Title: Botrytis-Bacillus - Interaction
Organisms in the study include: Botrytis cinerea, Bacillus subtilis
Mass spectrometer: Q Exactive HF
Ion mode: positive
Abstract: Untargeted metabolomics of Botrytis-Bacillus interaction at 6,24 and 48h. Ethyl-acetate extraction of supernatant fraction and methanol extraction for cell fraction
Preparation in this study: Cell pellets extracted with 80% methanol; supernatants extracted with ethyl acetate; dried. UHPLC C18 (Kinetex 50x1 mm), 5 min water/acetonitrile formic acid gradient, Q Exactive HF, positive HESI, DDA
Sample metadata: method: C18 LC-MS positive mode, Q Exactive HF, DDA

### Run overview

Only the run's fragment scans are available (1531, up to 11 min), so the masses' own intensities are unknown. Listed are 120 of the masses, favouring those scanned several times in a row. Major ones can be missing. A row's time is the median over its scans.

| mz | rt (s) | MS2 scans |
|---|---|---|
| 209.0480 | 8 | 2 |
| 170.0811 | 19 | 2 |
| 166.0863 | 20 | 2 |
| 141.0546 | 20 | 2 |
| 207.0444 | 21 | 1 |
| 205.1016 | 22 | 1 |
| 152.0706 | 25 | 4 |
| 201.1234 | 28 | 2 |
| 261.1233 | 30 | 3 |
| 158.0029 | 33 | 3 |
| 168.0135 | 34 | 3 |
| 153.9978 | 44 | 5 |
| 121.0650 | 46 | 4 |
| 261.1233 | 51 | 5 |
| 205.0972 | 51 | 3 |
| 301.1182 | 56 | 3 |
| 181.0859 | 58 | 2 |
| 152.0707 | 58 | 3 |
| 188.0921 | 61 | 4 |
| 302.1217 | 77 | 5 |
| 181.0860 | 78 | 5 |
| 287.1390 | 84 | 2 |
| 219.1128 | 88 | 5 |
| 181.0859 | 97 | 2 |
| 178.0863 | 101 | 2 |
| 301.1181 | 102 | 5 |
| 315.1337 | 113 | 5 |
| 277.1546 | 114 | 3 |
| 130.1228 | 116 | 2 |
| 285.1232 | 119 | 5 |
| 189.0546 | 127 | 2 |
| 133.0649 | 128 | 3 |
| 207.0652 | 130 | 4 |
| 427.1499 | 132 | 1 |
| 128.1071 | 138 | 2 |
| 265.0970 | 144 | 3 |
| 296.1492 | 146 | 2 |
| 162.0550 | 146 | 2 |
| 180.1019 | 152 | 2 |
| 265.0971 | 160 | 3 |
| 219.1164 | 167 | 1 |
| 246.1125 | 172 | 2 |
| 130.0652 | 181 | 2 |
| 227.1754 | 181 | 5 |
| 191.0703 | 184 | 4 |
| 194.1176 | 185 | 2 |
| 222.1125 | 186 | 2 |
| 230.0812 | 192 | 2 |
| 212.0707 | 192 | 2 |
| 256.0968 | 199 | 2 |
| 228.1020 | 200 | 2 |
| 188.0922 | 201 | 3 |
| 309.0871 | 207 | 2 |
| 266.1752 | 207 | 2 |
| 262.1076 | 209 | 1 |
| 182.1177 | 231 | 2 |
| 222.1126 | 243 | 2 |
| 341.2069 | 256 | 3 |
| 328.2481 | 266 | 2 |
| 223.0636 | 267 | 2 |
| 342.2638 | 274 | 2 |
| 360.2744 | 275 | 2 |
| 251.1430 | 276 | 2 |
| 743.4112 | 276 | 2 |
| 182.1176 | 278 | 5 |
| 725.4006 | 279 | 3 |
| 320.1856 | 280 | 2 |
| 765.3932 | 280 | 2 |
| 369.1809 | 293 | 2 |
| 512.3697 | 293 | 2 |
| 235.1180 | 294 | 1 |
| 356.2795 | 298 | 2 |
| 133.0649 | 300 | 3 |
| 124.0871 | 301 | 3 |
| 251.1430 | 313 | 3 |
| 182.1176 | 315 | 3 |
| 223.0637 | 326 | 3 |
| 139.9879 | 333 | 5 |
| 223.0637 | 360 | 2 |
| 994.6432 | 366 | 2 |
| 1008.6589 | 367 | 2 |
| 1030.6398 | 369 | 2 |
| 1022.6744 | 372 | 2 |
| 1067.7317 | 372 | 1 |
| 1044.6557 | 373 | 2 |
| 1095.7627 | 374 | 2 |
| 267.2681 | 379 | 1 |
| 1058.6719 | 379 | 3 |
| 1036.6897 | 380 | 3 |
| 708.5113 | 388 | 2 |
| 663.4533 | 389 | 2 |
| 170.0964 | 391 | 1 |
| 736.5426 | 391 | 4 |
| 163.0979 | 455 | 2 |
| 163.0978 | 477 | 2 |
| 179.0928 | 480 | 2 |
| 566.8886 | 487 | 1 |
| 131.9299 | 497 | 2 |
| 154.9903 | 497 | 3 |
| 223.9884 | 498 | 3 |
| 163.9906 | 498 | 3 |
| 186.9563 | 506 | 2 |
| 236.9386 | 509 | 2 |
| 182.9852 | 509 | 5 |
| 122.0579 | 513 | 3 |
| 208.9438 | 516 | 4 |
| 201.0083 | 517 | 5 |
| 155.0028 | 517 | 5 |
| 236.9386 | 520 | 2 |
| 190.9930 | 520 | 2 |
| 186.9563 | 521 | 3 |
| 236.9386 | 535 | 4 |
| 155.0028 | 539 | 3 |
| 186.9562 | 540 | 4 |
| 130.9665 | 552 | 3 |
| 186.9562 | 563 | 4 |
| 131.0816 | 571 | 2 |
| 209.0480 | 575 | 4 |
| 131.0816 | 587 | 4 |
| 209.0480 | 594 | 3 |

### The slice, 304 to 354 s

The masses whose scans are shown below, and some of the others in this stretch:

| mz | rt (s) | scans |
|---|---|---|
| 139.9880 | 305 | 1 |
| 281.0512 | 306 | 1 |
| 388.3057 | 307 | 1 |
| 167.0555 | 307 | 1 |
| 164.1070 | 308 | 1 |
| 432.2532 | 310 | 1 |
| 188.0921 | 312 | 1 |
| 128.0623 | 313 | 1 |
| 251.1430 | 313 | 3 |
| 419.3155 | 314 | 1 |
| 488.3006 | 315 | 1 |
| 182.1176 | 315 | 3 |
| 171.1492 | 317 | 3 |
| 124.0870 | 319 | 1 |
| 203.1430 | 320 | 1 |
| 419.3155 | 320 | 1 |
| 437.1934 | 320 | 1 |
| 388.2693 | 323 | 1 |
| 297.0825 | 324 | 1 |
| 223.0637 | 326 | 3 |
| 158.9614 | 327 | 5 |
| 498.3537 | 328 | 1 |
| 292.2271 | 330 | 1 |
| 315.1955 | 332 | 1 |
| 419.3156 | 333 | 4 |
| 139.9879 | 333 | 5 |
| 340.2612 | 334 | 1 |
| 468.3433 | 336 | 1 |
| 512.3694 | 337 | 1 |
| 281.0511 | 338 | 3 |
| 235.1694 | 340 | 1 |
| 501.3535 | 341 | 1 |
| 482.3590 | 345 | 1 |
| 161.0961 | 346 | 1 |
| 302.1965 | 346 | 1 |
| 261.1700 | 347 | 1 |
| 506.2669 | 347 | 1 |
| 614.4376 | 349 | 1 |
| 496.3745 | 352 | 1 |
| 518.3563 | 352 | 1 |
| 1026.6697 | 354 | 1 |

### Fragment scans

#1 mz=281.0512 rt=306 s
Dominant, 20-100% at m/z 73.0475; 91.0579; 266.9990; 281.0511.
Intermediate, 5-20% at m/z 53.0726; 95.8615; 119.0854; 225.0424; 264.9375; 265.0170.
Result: Likely siloxane background ion.

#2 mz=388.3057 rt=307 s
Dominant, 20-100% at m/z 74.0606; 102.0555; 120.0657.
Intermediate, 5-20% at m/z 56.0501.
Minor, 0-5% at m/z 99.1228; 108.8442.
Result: Ion C21H42NO5+, likely [M+H]+ of C21H41NO5; structure open.
Assigned peaks:
  m/z 56.0501 C3H6N+
  m/z 74.0606 C3H8NO+
  m/z 102.0555 C4H8NO2+
  m/z 120.0657 C4H10NO3+

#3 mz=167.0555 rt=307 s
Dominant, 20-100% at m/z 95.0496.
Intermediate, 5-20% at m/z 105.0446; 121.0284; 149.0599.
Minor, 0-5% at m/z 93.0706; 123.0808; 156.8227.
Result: Unknown.

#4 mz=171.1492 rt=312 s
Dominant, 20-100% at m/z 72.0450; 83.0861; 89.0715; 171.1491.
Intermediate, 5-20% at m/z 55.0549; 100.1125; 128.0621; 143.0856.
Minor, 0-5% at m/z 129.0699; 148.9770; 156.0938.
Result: Ion C9H19N2O+, likely [M+H]+ of C9H18N2O; structure open.
Assigned peaks:
  m/z 55.0549 C4H7+
  m/z 72.0450 C3H6NO+ loss of C6H13N
  m/z 83.0861 C6H11+ loss of C3H8N2O
  m/z 89.0715 C3H9N2O+ loss of C6H10
  m/z 100.1125 C6H14N+ loss of C3H5NO
  m/z 171.1491 C9H19N2O+ precursor
Ranked candidates for C9H18N2O [M+H]+:
  0.28 3-Cyclohexyl-1,1-dimethylurea, CN(C)C(=O)NC1CCCCC1
  0.72 none of these

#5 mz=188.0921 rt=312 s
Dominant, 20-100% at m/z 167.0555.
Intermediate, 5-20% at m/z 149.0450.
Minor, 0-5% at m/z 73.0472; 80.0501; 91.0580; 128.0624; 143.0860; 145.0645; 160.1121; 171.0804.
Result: Likely siloxane background ion.

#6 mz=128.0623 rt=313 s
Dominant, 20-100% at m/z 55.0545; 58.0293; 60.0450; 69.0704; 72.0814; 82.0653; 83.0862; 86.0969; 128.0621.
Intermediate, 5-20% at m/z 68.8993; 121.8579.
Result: Not annotated.

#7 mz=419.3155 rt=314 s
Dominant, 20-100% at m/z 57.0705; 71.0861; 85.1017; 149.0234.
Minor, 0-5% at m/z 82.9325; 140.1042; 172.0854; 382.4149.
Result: Ion C26H43O4+, likely [M+H]+ of C26H42O4; structure open. Likely class: Benzene and substituted derivatives.
Assigned peaks:
  m/z 57.0705 C4H9+
  m/z 71.0861 C5H11+
  m/z 85.1017 C6H13+
  m/z 149.0234 C8H5O3+

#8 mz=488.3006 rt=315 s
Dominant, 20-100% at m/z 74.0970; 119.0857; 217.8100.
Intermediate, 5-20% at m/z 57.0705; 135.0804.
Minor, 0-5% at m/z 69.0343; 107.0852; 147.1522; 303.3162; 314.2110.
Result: Best ion formula, uncertain: C28H42NO6+. This scan alone may not settle the call.
Assigned peaks:
  m/z 57.0705 C4H9+
  m/z 74.0970 C4H12N+
  m/z 119.0857 C9H11+
  m/z 135.0804 C9H11O+

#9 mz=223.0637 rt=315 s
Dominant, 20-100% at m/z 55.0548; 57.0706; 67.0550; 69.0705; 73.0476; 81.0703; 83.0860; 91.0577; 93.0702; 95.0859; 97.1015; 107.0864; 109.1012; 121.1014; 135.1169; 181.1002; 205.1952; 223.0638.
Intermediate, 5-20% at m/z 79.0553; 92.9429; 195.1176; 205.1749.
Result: Likely metal adduct ion. This scan alone may not settle the call.

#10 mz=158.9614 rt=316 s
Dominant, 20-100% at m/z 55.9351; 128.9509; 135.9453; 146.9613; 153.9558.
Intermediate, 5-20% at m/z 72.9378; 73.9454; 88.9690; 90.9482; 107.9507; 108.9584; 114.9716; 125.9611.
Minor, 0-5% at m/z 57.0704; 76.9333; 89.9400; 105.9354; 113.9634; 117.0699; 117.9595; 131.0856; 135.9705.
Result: Likely salt cluster ion.

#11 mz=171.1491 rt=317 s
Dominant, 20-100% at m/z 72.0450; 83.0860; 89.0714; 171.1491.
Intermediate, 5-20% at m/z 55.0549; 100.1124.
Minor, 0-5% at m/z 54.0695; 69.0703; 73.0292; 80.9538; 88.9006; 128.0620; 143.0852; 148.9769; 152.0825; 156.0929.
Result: Ion C9H19N2O+, likely [M+H]+ of C9H18N2O; structure open.
Assigned peaks:
  m/z 55.0549 C4H7+
  m/z 72.0450 C3H6NO+ loss of C6H13N
  m/z 83.0860 C6H11+ loss of C3H8N2O
  m/z 89.0714 C3H9N2O+ loss of C6H10
  m/z 100.1124 C6H14N+ loss of C3H5NO
  m/z 171.1491 C9H19N2O+ precursor
Ranked candidates for C9H18N2O [M+H]+:
  0.28 3-Cyclohexyl-1,1-dimethylurea, CN(C)C(=O)NC1CCCCC1
  0.72 none of these

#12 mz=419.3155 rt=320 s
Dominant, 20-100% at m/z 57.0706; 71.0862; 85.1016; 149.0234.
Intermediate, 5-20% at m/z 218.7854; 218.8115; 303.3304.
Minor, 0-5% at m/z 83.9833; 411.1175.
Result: Ion C26H43O4+, likely [M+H]+ of C26H42O4; structure open. Likely class: Benzene and substituted derivatives.
Assigned peaks:
  m/z 57.0706 C4H9+
  m/z 71.0862 C5H11+
  m/z 85.1016 C6H13+
  m/z 149.0234 C8H5O3+

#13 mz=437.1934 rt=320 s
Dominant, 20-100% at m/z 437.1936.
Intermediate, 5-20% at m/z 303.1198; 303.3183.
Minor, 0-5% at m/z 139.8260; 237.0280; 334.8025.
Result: Ion C24H30NaO6+, likely [M+Na]+ of C24H30O6; structure open.

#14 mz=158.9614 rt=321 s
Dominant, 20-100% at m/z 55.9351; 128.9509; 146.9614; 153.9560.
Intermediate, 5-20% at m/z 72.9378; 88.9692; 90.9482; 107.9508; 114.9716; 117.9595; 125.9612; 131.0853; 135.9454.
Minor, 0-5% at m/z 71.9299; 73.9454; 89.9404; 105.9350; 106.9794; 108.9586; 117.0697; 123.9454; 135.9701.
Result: Likely salt cluster ion.

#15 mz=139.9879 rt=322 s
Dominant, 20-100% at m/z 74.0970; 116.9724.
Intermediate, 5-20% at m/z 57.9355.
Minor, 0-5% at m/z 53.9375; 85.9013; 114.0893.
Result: Likely inorganic or metal-containing ion. This scan alone may not settle the call.

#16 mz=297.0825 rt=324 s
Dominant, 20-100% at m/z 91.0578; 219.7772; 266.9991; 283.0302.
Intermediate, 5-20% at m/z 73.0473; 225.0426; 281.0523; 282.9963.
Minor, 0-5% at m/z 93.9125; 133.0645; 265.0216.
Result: Probably not a sample metabolite as such: iron adduct ion, FeC10H25O4S+.

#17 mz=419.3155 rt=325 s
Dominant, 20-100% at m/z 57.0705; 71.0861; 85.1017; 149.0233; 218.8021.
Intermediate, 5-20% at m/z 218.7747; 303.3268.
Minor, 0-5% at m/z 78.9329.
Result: Ion C26H43O4+, likely [M+H]+ of C26H42O4; structure open.
Assigned peaks:
  m/z 57.0705 C4H9+
  m/z 71.0861 C5H11+
  m/z 85.1017 C6H13+
  m/z 149.0233 C8H5O3+

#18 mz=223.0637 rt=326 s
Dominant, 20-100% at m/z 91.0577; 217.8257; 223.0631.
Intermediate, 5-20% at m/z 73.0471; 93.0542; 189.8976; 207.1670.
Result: Likely metal adduct ion. This scan alone may not settle the call.

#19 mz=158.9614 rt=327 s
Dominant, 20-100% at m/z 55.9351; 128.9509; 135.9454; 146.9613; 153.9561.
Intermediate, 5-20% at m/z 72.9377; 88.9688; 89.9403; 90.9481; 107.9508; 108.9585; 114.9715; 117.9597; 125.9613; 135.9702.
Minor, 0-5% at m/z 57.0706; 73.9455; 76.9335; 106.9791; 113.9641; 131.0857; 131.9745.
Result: Likely salt cluster ion.

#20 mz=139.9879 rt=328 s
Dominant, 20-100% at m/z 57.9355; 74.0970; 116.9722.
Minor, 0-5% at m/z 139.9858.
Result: Likely inorganic or metal-containing ion. This scan alone may not settle the call.

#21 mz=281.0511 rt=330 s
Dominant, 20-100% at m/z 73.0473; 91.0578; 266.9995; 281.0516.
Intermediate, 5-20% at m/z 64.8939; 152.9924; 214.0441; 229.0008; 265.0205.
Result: Likely siloxane background ion.

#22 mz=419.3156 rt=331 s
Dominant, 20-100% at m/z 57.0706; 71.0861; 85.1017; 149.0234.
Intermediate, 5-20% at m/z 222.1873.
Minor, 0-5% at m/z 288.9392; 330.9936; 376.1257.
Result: Ion C26H43O4+, likely [M+H]+ of C26H42O4; structure open. Likely class: Benzene and substituted derivatives.
Assigned peaks:
  m/z 57.0706 C4H9+
  m/z 71.0861 C5H11+
  m/z 85.1017 C6H13+
  m/z 149.0234 C8H5O3+

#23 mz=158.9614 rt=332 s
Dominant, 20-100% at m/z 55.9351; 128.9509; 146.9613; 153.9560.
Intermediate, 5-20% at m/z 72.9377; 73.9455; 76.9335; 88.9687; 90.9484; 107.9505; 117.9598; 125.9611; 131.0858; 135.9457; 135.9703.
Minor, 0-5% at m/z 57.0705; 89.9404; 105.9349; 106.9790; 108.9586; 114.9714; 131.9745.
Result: Likely salt cluster ion.

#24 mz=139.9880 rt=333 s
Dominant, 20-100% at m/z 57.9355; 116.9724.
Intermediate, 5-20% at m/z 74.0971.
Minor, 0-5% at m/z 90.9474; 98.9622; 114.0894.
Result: Likely inorganic or metal-containing ion. This scan alone may not settle the call.

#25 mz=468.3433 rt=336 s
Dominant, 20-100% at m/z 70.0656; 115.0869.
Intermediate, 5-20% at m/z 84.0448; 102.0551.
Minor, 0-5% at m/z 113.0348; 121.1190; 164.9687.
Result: Formula C25H45N3O5 ([M+H]+), rings plus double bonds: 5. No structure assigned.
Assigned peaks:
  m/z 70.0656 C4H8N+
  m/z 84.0448 C4H6NO+
  m/z 102.0551 C4H8NO2+
  m/z 113.0348 C4H5N2O2+
  m/z 115.0869 C5H11N2O+

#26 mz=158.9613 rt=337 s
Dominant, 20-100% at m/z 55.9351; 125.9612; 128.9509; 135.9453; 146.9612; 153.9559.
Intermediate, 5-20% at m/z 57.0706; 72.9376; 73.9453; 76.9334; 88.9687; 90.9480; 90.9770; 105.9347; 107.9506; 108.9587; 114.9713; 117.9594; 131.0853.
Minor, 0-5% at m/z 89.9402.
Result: Likely salt cluster ion.

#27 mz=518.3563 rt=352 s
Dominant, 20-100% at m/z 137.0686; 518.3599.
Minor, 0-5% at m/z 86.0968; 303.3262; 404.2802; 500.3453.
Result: Ion C27H49N3NaO5+, likely [M+Na]+ of C27H49N3O5; structure open. Likely class: Carboxylic acids and derivatives.
Assigned peaks:
  m/z 86.0968 C5H12N+
  m/z 137.0686 C5H10N2NaO+
  m/z 404.2802 C24H38NO4+
  m/z 518.3599 C27H49N3NaO5+ precursor

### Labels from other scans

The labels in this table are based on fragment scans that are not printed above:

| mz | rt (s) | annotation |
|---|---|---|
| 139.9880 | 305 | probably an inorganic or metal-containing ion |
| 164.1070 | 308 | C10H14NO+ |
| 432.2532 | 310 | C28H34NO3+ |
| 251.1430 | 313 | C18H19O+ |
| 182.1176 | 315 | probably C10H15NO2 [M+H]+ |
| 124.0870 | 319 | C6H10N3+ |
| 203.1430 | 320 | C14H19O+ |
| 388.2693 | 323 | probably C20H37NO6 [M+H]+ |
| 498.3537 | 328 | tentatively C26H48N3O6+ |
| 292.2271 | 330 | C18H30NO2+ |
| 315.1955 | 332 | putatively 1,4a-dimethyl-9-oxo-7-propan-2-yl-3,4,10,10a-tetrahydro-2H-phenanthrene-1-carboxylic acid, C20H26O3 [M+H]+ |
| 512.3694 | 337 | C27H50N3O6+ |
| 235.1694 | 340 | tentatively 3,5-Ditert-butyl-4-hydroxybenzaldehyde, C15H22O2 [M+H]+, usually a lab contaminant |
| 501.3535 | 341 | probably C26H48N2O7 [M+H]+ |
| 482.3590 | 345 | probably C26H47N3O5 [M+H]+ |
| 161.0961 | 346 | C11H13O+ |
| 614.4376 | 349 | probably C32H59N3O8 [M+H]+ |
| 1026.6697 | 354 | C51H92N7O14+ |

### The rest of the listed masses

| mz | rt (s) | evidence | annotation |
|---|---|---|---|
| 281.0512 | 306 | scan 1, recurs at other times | probably a siloxane background ion (perhaps background, or a peak's tail) |
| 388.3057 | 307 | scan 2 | probably C21H41NO5 [M+H]+ |
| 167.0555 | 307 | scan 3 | not assigned |
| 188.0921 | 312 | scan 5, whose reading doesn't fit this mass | not assigned |
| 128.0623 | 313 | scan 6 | not assigned |
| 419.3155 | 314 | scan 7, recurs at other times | probably C26H42O4 [M+H]+ (perhaps background, or a peak's tail) |
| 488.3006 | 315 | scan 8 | tentatively C28H42NO6+ |
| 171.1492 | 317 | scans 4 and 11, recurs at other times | probably C9H18N2O [M+H]+ (perhaps background, or a peak's tail) |
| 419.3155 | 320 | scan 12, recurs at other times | probably C26H42O4 [M+H]+ (perhaps background, or a peak's tail) |
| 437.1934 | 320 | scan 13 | probably C24H30O6 [M+Na]+ |
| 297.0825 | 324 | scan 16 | probably an iron adduct ion |
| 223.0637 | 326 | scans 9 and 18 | probably a metal adduct ion |
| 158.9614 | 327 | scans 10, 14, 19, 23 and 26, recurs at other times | probably a salt cluster ion (perhaps background, or a peak's tail) |
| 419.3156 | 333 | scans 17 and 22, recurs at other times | probably C26H42O4 [M+H]+ (perhaps background, or a peak's tail) |
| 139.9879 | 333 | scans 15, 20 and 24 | probably an inorganic or metal-containing ion |
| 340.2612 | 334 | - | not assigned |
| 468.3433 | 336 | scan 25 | probably C25H45N3O5 [M+H]+ |
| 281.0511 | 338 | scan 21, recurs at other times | probably a siloxane background ion (perhaps background, or a peak's tail) |
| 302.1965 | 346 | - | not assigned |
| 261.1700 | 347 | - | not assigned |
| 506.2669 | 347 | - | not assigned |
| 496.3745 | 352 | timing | probably [M+H]+ of the molecule that gives 518.3563 (C27H49N3O5) |
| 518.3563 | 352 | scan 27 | probably C27H49N3O5 [M+Na]+ |

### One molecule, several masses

- At 352 s, 2 masses probably come from one molecule, C27H49N3O5: 518.3563 [M+Na]+ and 496.3745 [M+H]+.